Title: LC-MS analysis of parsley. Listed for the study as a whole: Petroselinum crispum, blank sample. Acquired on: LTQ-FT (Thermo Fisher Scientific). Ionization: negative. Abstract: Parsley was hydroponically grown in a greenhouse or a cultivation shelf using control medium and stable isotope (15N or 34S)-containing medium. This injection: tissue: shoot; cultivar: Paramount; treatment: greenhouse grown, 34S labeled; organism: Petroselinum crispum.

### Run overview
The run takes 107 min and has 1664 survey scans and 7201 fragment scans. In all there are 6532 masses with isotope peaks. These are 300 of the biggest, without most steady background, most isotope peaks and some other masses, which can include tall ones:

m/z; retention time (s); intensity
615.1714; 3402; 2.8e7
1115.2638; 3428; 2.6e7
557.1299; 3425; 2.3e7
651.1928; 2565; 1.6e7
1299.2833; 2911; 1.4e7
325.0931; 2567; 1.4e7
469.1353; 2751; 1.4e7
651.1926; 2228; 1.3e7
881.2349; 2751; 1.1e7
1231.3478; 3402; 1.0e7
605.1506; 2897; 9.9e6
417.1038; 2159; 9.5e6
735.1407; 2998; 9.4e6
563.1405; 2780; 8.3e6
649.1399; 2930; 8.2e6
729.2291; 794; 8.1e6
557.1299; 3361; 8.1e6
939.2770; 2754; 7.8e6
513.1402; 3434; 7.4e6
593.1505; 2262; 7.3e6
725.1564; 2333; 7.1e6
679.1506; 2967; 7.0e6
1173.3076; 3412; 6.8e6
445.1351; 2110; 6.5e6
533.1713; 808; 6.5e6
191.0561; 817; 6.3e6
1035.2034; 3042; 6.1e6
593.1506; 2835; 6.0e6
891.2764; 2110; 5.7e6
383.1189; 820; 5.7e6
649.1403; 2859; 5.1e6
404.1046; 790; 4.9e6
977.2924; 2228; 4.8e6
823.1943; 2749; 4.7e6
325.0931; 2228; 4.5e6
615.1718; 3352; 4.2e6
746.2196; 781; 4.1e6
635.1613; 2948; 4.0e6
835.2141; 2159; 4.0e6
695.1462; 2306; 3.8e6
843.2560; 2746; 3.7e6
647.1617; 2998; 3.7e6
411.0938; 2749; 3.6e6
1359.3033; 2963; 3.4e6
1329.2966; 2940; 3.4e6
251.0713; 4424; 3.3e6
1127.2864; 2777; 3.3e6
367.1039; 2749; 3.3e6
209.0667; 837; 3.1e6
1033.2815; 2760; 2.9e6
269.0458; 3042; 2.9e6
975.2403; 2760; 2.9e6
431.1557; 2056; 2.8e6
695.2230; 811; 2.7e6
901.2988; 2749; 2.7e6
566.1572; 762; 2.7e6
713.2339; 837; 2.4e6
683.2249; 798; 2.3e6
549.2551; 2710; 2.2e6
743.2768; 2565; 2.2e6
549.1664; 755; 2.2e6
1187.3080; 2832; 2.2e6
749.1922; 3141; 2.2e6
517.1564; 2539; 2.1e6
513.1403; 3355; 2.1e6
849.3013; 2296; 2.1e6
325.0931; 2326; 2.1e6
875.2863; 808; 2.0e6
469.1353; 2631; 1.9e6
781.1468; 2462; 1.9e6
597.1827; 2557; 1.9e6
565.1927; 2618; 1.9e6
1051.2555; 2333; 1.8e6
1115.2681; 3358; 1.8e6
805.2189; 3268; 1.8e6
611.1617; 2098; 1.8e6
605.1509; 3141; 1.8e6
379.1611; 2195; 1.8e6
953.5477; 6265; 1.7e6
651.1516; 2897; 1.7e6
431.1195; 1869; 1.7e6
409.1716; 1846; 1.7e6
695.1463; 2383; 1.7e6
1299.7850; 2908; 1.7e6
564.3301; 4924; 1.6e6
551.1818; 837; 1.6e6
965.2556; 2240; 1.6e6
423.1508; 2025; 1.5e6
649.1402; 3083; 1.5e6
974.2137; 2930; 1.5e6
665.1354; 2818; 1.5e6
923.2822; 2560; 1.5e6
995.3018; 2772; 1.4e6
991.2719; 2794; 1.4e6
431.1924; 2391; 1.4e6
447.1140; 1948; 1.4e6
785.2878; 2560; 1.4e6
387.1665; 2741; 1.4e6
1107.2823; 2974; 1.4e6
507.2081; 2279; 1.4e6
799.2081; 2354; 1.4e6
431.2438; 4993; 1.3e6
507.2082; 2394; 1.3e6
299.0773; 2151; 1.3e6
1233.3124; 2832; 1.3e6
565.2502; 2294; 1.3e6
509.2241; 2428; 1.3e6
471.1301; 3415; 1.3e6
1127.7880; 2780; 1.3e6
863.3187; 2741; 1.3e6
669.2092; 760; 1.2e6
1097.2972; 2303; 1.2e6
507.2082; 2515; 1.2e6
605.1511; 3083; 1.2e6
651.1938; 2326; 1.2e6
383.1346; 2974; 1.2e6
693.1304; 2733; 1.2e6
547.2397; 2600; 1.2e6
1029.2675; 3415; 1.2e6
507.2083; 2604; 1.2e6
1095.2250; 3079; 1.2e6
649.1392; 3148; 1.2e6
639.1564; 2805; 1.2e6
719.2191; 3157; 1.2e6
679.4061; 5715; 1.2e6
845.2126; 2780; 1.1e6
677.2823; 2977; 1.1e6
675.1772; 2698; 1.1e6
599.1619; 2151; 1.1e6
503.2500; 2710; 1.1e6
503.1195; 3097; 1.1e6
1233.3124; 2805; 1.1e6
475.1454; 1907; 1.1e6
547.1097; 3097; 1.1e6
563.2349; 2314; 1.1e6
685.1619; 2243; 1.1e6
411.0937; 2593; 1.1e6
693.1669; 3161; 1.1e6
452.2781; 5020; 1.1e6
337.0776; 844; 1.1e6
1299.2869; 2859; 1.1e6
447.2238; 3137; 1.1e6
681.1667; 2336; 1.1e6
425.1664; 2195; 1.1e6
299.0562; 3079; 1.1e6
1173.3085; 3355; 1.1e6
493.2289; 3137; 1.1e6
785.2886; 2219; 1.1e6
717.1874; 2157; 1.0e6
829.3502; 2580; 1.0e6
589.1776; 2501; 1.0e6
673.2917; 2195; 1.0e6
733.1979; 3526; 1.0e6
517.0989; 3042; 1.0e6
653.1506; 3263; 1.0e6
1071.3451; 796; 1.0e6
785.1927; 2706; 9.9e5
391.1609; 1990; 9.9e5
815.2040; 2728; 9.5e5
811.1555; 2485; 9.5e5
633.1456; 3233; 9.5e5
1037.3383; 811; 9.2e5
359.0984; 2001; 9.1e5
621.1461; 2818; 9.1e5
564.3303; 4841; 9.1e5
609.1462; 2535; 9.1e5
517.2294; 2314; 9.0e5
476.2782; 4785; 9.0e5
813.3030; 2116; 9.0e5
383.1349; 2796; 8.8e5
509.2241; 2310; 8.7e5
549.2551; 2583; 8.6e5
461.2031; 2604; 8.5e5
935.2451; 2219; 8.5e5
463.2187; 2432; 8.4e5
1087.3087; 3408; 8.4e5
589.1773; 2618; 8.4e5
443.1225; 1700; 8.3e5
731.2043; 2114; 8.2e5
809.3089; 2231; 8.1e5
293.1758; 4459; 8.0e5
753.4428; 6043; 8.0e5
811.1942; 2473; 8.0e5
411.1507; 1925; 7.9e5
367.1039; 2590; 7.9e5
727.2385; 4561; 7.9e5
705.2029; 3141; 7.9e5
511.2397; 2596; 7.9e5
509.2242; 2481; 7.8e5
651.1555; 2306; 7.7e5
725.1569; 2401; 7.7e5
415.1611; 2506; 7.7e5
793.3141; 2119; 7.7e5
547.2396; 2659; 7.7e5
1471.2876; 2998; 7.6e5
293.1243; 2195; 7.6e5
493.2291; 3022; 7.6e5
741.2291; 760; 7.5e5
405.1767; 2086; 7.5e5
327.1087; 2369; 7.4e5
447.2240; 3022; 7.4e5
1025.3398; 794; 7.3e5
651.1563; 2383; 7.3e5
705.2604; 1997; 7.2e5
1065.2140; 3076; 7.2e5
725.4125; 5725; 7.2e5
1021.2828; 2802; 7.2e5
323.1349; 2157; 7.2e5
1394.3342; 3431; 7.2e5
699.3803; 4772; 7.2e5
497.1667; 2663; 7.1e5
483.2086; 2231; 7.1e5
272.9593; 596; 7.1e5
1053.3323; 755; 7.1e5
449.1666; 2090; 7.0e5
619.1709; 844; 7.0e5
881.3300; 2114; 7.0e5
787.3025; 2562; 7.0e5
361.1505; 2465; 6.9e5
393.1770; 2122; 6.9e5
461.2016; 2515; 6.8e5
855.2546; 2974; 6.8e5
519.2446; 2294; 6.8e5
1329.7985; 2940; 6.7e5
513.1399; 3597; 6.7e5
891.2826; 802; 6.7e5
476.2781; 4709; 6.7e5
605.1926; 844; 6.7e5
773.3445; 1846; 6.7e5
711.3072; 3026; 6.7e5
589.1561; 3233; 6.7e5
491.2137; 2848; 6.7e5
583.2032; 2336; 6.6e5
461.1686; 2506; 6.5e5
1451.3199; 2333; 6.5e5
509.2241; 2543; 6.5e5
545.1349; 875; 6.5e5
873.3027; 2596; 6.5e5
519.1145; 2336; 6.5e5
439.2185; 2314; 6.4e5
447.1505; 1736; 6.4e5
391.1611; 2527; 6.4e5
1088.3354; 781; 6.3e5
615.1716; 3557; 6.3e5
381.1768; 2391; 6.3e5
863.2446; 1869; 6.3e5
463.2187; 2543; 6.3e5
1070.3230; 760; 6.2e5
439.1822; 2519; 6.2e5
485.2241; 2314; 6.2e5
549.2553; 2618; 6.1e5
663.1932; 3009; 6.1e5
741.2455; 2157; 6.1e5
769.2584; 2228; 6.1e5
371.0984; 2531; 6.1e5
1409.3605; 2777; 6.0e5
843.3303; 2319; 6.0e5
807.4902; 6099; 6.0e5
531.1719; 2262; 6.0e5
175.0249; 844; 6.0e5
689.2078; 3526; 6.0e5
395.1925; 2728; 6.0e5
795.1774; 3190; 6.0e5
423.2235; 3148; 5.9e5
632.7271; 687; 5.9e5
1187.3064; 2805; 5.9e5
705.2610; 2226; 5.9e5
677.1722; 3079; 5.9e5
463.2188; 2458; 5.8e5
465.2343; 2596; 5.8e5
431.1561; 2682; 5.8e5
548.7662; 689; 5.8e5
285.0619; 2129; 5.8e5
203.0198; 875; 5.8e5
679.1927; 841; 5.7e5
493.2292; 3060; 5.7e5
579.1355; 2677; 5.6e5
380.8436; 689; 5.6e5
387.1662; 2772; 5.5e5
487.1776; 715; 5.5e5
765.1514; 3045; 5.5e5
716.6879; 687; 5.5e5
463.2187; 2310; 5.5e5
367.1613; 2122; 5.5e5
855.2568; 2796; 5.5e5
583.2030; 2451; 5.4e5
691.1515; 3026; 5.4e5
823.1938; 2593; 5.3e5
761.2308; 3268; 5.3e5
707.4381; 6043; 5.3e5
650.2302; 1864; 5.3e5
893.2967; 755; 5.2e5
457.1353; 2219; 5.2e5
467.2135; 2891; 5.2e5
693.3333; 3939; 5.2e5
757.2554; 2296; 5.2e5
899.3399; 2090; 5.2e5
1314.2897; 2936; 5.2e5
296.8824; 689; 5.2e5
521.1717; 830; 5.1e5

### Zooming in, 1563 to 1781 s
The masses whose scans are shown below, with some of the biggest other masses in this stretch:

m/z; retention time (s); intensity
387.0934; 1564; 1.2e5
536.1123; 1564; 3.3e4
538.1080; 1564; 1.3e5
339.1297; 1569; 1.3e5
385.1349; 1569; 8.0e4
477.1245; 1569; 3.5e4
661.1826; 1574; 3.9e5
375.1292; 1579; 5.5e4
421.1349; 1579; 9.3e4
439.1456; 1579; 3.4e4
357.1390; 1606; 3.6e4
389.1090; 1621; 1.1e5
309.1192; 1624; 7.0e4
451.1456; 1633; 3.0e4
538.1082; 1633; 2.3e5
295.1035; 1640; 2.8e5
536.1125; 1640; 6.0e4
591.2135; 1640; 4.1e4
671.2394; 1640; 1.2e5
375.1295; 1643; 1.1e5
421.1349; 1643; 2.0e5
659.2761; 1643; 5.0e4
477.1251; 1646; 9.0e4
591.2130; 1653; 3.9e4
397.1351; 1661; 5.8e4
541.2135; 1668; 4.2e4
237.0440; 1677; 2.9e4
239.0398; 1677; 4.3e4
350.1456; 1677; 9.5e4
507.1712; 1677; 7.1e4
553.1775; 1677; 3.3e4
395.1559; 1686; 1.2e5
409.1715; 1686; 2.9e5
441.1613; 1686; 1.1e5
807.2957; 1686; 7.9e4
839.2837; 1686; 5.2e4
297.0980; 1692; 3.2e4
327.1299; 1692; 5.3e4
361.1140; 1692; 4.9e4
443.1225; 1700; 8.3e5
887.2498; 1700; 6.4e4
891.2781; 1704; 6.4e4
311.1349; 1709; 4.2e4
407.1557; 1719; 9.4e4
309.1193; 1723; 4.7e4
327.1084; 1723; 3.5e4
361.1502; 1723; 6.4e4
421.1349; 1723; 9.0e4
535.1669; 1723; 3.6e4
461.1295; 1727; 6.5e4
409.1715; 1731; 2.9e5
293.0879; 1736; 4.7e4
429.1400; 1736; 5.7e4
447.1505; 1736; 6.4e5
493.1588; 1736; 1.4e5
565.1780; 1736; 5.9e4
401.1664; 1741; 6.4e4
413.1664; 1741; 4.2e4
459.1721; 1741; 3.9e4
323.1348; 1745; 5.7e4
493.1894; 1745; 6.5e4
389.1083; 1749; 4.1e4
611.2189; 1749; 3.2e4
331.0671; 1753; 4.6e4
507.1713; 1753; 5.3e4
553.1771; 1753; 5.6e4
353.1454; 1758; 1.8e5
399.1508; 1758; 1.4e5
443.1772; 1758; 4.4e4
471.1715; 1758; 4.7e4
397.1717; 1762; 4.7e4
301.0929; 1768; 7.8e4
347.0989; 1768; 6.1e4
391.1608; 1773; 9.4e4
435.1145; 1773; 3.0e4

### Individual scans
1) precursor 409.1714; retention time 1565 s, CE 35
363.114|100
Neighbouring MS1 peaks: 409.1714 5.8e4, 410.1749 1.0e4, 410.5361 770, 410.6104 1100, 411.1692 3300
Ion formula C17H29O11-; adduct and structure open. This scan alone may not settle the call. Much of the strong signal is not assigned to this ion.

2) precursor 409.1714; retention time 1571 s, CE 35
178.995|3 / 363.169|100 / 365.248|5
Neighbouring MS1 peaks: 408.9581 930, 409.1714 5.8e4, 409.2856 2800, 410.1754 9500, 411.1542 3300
Ion formula C17H29O11-; adduct and structure open. This scan alone may not settle the call.

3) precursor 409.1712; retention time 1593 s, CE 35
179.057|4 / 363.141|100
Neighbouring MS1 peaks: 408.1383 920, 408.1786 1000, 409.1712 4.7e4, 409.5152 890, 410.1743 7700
Ion formula probably C17H29O11-. This scan alone may not settle the call. Much of the strong signal is not assigned to this ion.

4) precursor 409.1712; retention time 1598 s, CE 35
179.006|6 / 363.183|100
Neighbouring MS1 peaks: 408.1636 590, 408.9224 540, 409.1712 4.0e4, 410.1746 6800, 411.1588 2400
Ion formula probably C17H29O11-. This scan alone may not settle the call. Much of the strong signal is not assigned to this ion.

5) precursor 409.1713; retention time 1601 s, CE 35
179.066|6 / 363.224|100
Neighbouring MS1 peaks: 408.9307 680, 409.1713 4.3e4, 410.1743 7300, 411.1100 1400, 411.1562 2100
Ion formula probably C17H29O11-. This scan alone may not settle the call. Much of the strong signal is not assigned to this ion.

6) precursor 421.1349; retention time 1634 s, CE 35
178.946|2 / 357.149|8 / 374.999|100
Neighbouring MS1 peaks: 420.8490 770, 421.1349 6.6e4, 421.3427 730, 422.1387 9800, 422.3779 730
Ion formula probably C17H25O12-. Much of the strong signal is not assigned to this ion.

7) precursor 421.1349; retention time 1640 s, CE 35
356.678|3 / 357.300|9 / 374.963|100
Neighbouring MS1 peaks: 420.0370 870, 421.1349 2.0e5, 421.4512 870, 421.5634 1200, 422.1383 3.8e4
Ion formula probably C17H25O12-. This ion alone may not settle the call. Much of the strong signal is not assigned to this ion.

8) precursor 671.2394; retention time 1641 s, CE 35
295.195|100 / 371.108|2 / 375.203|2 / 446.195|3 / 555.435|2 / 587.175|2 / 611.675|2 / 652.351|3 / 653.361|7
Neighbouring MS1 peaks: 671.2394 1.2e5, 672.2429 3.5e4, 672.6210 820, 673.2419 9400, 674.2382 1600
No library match. Tentative formulas, best first: C40H35N2O8- 0.32.

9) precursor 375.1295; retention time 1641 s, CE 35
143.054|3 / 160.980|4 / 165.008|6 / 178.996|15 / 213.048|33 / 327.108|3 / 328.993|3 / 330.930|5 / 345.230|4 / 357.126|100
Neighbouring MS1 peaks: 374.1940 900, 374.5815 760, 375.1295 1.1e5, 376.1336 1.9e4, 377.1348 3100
Ion formula probably C16H23O10-. This scan alone may not settle the call. Much of the strong signal is not assigned to this ion.

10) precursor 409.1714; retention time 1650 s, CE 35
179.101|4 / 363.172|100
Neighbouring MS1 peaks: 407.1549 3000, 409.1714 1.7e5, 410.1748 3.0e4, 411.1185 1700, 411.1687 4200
Ion formula probably C17H29O11-.

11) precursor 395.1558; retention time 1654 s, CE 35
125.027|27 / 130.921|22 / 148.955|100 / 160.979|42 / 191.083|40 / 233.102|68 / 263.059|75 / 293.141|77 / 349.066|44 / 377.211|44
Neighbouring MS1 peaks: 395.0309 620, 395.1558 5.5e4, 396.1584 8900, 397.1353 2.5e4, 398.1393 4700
Ion formula probably C16H27O11-. This ion alone may not settle the call. Much of the strong signal is not assigned to this ion.

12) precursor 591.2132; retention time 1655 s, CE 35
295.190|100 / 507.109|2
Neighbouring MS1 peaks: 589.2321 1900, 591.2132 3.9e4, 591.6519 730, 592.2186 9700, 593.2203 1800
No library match. Tentative formulas, best first: C22H39O18- 0.86.

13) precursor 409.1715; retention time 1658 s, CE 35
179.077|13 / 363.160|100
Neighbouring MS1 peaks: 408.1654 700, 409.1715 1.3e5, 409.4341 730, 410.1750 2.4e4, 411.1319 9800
Ion formula C17H29O11-; adduct and structure open. This scan alone may not settle the call.

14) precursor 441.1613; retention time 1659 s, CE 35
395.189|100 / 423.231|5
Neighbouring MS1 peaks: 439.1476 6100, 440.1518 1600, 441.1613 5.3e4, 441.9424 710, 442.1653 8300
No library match. Formula: undetermined.

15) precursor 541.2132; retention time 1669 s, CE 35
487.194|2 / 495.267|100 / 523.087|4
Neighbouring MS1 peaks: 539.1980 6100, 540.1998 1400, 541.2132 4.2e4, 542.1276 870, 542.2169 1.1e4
Ion formula probably C22H37O15-. This scan alone may not settle the call. Much of the strong signal is not assigned to this ion.

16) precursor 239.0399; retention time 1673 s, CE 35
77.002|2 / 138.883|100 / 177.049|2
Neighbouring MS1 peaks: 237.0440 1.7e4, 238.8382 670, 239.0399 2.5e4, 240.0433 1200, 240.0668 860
Reads as inorganic or metal-containing ion.

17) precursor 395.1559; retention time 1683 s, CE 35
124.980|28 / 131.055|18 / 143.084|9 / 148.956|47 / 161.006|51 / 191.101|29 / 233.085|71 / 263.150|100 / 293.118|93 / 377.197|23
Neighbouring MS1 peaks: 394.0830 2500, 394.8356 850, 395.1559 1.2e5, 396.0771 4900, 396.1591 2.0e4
Ion formula probably C16H27O11-. This scan alone may not settle the call. Much of the strong signal is not assigned to this ion.

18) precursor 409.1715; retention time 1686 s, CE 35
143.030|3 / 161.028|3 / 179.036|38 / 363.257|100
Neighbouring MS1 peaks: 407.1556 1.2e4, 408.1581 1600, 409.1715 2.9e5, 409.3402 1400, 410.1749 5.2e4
Ion formula C17H29O11-; adduct and structure open. This scan alone may not settle the call. Much of the strong signal is not assigned to this ion.

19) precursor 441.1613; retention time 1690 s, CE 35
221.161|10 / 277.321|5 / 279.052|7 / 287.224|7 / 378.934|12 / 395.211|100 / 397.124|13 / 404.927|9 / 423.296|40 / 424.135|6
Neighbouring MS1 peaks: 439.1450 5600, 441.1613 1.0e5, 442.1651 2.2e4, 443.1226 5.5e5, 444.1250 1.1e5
Ion formula probably C17H29O13-. This ion alone may not settle the call. Much of the strong signal is not assigned to this ion.

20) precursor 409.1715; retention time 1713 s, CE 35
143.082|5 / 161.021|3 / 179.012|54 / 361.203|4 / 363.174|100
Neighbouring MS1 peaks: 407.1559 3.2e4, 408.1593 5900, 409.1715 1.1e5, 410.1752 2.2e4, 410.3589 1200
Ion formula probably C17H29O11-. This scan alone may not settle the call. Much of the strong signal is not assigned to this ion.

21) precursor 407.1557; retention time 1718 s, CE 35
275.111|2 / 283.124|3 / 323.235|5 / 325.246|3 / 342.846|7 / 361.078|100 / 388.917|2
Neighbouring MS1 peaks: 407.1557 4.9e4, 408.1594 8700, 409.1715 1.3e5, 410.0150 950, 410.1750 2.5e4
Ion formula C17H27O11-; adduct and structure open. This scan alone may not settle the call. Much of the strong signal is not assigned to this ion.

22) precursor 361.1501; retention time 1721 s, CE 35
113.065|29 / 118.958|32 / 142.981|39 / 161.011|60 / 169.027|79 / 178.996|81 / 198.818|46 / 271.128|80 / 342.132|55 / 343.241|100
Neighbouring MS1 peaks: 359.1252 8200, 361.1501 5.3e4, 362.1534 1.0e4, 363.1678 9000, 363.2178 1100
Ion formula probably C16H25O9-. This ion alone may not settle the call. Much of the strong signal is not assigned to this ion.

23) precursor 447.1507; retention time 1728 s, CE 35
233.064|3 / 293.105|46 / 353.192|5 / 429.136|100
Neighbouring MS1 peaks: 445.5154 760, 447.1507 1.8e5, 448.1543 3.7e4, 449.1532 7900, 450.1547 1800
Ion formula probably C19H27O12-. This ion alone may not settle the call.

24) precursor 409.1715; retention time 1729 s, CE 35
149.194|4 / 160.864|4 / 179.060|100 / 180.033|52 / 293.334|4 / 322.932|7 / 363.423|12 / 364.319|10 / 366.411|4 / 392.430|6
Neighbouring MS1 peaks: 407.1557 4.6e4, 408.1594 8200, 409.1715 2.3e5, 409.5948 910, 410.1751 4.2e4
Ion formula probably C17H29O11-. This scan alone may not settle the call. Much of the strong signal is not assigned to this ion.

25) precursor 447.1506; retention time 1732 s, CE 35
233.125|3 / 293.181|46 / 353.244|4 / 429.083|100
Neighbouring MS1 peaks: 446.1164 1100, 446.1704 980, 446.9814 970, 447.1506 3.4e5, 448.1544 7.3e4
Ion formula probably C19H27O12-. This ion alone may not settle the call. Much of the strong signal is not assigned to this ion.

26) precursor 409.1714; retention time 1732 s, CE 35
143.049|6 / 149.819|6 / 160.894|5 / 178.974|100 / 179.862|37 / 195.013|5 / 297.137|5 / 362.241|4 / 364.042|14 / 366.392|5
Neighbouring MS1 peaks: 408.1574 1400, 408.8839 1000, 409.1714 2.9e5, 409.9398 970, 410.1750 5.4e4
Ion formula probably C17H29O11-. This scan alone may not settle the call. Much of the strong signal is not assigned to this ion.

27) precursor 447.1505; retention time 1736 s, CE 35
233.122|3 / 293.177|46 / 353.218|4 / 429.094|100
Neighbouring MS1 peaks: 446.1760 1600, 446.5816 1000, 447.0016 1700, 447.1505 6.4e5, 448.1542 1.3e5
Ion formula probably C19H27O12-. This ion alone may not settle the call. Much of the strong signal is not assigned to this ion.

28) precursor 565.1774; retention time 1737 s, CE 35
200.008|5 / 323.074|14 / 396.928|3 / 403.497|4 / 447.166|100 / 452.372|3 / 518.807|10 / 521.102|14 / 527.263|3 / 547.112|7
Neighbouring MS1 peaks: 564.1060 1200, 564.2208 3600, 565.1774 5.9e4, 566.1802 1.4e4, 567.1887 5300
Ion formula probably C23H33O16-. This scan alone may not settle the call. Much of the strong signal is not assigned to this ion.

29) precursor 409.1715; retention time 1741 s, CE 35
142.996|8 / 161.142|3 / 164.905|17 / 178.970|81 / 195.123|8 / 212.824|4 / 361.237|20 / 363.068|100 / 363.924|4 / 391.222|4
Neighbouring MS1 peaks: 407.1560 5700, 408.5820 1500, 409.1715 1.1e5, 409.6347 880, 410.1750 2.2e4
Ion formula probably C17H29O11-. This scan alone may not settle the call. Much of the strong signal is not assigned to this ion.

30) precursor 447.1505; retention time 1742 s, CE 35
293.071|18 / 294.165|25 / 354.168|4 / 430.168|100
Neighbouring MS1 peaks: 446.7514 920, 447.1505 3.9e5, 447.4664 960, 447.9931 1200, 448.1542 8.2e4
Ion formula probably C19H27O12-. This ion alone may not settle the call. Much of the strong signal is not assigned to this ion.

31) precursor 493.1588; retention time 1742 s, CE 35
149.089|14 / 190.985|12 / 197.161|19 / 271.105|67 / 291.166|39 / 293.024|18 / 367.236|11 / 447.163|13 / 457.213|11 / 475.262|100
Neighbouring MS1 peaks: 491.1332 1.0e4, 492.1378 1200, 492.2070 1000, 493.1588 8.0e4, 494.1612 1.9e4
Ion formula probably C20H29O14-. This scan alone may not settle the call. Much of the strong signal is not assigned to this ion.

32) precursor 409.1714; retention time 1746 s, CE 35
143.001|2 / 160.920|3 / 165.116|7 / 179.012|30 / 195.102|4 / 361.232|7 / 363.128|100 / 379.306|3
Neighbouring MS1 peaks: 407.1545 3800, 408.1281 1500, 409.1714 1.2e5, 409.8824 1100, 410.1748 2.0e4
Ion formula probably C17H29O11-. This ion alone may not settle the call.
Peak formulas, by exact mass: m/z 363.128 C15H23O10- (loss of C2H6O)

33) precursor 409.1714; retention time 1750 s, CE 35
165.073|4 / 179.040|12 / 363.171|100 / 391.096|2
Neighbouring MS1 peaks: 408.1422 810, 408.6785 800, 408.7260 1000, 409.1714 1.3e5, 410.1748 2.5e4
Ion formula probably C17H29O11-.

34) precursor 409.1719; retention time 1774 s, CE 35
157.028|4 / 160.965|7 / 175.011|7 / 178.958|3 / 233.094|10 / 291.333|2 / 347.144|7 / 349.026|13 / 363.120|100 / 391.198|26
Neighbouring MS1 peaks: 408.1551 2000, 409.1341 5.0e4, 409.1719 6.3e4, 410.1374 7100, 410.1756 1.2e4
Ion formula probably C17H29O11-. This scan alone may not settle the call. Much of the strong signal is not assigned to this ion.

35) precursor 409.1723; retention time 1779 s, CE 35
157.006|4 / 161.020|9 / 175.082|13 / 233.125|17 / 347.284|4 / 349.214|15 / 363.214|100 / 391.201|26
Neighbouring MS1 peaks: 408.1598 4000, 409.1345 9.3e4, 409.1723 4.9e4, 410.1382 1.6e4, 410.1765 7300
Ion formula probably C17H29O11-. This scan alone may not settle the call. Much of the strong signal is not assigned to this ion. The spectrum may be mixed.

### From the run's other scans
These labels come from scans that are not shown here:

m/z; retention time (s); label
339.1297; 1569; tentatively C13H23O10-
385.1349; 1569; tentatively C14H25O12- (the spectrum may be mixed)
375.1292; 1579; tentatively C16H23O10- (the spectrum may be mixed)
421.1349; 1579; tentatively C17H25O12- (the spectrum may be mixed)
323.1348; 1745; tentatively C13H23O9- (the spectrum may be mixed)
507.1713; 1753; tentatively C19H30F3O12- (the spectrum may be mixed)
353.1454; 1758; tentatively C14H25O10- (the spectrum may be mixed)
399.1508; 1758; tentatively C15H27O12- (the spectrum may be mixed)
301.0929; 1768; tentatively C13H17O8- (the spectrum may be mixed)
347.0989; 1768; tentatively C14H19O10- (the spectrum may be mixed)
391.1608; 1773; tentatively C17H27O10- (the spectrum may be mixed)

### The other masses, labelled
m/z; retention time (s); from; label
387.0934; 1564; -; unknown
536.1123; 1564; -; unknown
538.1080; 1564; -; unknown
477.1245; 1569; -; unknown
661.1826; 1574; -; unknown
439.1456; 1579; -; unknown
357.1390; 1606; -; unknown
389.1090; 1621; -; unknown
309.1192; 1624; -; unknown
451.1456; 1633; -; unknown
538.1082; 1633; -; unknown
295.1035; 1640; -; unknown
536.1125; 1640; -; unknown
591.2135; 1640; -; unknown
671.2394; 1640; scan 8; unknown
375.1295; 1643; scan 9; tentatively C16H23O10- (the spectrum may be mixed)
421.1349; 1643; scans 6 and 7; tentatively C17H25O12- (the spectrum may be mixed)
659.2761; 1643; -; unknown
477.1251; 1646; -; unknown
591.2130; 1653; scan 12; unknown
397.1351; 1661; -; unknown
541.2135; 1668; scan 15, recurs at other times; tentatively C22H37O15- (the spectrum may be mixed) (perhaps background, or a peak's tail)
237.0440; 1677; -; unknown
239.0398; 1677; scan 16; probably an inorganic or metal-containing ion
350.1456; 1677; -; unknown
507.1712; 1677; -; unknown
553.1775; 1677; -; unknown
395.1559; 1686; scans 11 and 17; tentatively C16H27O11- (the spectrum may be mixed)
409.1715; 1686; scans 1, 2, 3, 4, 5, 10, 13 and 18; probably C17H29O11- (the spectrum may be mixed)
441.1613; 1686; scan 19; tentatively C17H29O13- (the spectrum may be mixed)
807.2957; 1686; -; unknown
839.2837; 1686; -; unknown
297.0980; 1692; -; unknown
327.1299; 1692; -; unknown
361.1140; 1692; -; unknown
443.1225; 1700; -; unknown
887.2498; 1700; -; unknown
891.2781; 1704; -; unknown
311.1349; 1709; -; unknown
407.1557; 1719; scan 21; probably C17H27O11- (the spectrum may be mixed)
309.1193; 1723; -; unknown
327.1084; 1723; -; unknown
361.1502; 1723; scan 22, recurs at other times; tentatively C16H25O9- (the spectrum may be mixed) (perhaps background, or a peak's tail)
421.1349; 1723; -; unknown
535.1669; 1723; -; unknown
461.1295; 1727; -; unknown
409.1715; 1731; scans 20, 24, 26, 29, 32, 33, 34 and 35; tentatively C17H29O11- (the spectrum may be mixed)
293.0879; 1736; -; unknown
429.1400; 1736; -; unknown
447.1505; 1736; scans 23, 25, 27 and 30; tentatively C19H27O12-
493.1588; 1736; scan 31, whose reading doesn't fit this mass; unknown
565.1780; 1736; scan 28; tentatively C23H33O16- (the spectrum may be mixed)
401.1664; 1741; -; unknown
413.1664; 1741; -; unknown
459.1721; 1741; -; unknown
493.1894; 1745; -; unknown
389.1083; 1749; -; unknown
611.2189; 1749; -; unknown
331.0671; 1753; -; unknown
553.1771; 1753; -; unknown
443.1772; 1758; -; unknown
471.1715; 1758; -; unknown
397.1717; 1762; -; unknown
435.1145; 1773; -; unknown